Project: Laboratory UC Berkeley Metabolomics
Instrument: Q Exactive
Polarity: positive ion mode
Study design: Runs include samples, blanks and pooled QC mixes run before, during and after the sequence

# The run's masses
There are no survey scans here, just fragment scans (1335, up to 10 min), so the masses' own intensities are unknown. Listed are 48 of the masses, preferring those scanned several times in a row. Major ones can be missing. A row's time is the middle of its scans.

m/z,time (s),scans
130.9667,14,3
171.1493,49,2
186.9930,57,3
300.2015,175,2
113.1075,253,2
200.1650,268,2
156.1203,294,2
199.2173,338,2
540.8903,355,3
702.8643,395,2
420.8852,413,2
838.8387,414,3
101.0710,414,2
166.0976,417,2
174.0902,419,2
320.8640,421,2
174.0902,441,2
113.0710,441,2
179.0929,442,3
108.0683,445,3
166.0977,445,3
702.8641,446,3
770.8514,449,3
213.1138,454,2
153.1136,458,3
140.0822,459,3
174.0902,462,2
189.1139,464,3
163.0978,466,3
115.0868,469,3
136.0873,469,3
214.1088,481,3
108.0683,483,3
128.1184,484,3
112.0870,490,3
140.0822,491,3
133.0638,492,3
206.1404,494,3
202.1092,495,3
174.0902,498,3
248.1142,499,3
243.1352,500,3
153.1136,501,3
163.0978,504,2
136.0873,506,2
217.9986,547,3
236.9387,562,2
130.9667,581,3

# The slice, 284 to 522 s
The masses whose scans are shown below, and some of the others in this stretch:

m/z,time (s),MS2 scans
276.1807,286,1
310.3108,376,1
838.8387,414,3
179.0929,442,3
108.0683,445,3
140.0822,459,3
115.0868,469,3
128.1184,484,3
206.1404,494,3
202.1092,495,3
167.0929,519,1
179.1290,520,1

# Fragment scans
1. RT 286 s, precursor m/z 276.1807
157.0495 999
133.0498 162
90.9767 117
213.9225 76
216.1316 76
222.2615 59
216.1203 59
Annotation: By mass alone: 133.0498 C5H9O4+.

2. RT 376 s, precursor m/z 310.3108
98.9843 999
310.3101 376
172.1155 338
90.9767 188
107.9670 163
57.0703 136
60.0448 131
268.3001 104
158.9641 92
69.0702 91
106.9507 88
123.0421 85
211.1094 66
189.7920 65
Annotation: Tentative composition C20H40NO+. This spectrum alone may not be enough to confirm it. Some main peaks are unassigned, so the spectrum may be mixed.

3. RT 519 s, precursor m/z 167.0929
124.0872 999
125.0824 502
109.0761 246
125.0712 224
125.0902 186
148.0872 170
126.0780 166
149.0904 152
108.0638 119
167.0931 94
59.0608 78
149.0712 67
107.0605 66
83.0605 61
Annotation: Ion C7H11N4O+, likely [M+H]+ of C7H10N4O; structure open. (p = 0.86).
Candidates for C7H10N4O [M+H]+, with the chance of each: N-(2-amino-6-methylpyrimidin-4-yl)acetamide, CC(=O)Nc1cc(C)nc(N)n1: 0.06 | CC(=O)Nc1nnc(C)c(C)n1 (in silico): 0.05 | not listed: 0.89
Assigned peaks: 167.0931 precursor | 125.0824 C5H9N4+ | 125.0712 C6H9N2O+ | 124.0872 C6H10N3+ | 109.0761 C6H9N2+ | 107.0605 C6H7N2+ | 83.0605 C4H7N2+ | 59.0608 C2H7N2+

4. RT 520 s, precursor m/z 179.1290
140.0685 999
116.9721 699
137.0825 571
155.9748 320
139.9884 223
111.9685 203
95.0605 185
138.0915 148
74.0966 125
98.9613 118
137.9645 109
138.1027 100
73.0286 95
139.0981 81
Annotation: Ion formula C9H15N4+; adduct and structure open. A better scan would help confirm this. Some main peaks are unassigned, so the spectrum may be mixed.

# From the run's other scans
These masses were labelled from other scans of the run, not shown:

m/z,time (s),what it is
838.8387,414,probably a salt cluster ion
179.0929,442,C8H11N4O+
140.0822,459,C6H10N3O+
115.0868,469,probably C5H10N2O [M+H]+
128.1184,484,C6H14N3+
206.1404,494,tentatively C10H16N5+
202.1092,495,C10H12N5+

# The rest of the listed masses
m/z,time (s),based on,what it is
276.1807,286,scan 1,unknown
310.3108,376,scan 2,tentatively C20H40NO+ (the spectrum may be mixed)
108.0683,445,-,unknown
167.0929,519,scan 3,probably C7H10N4O [M+H]+
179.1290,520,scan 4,probably C9H15N4+ (the spectrum may be mixed)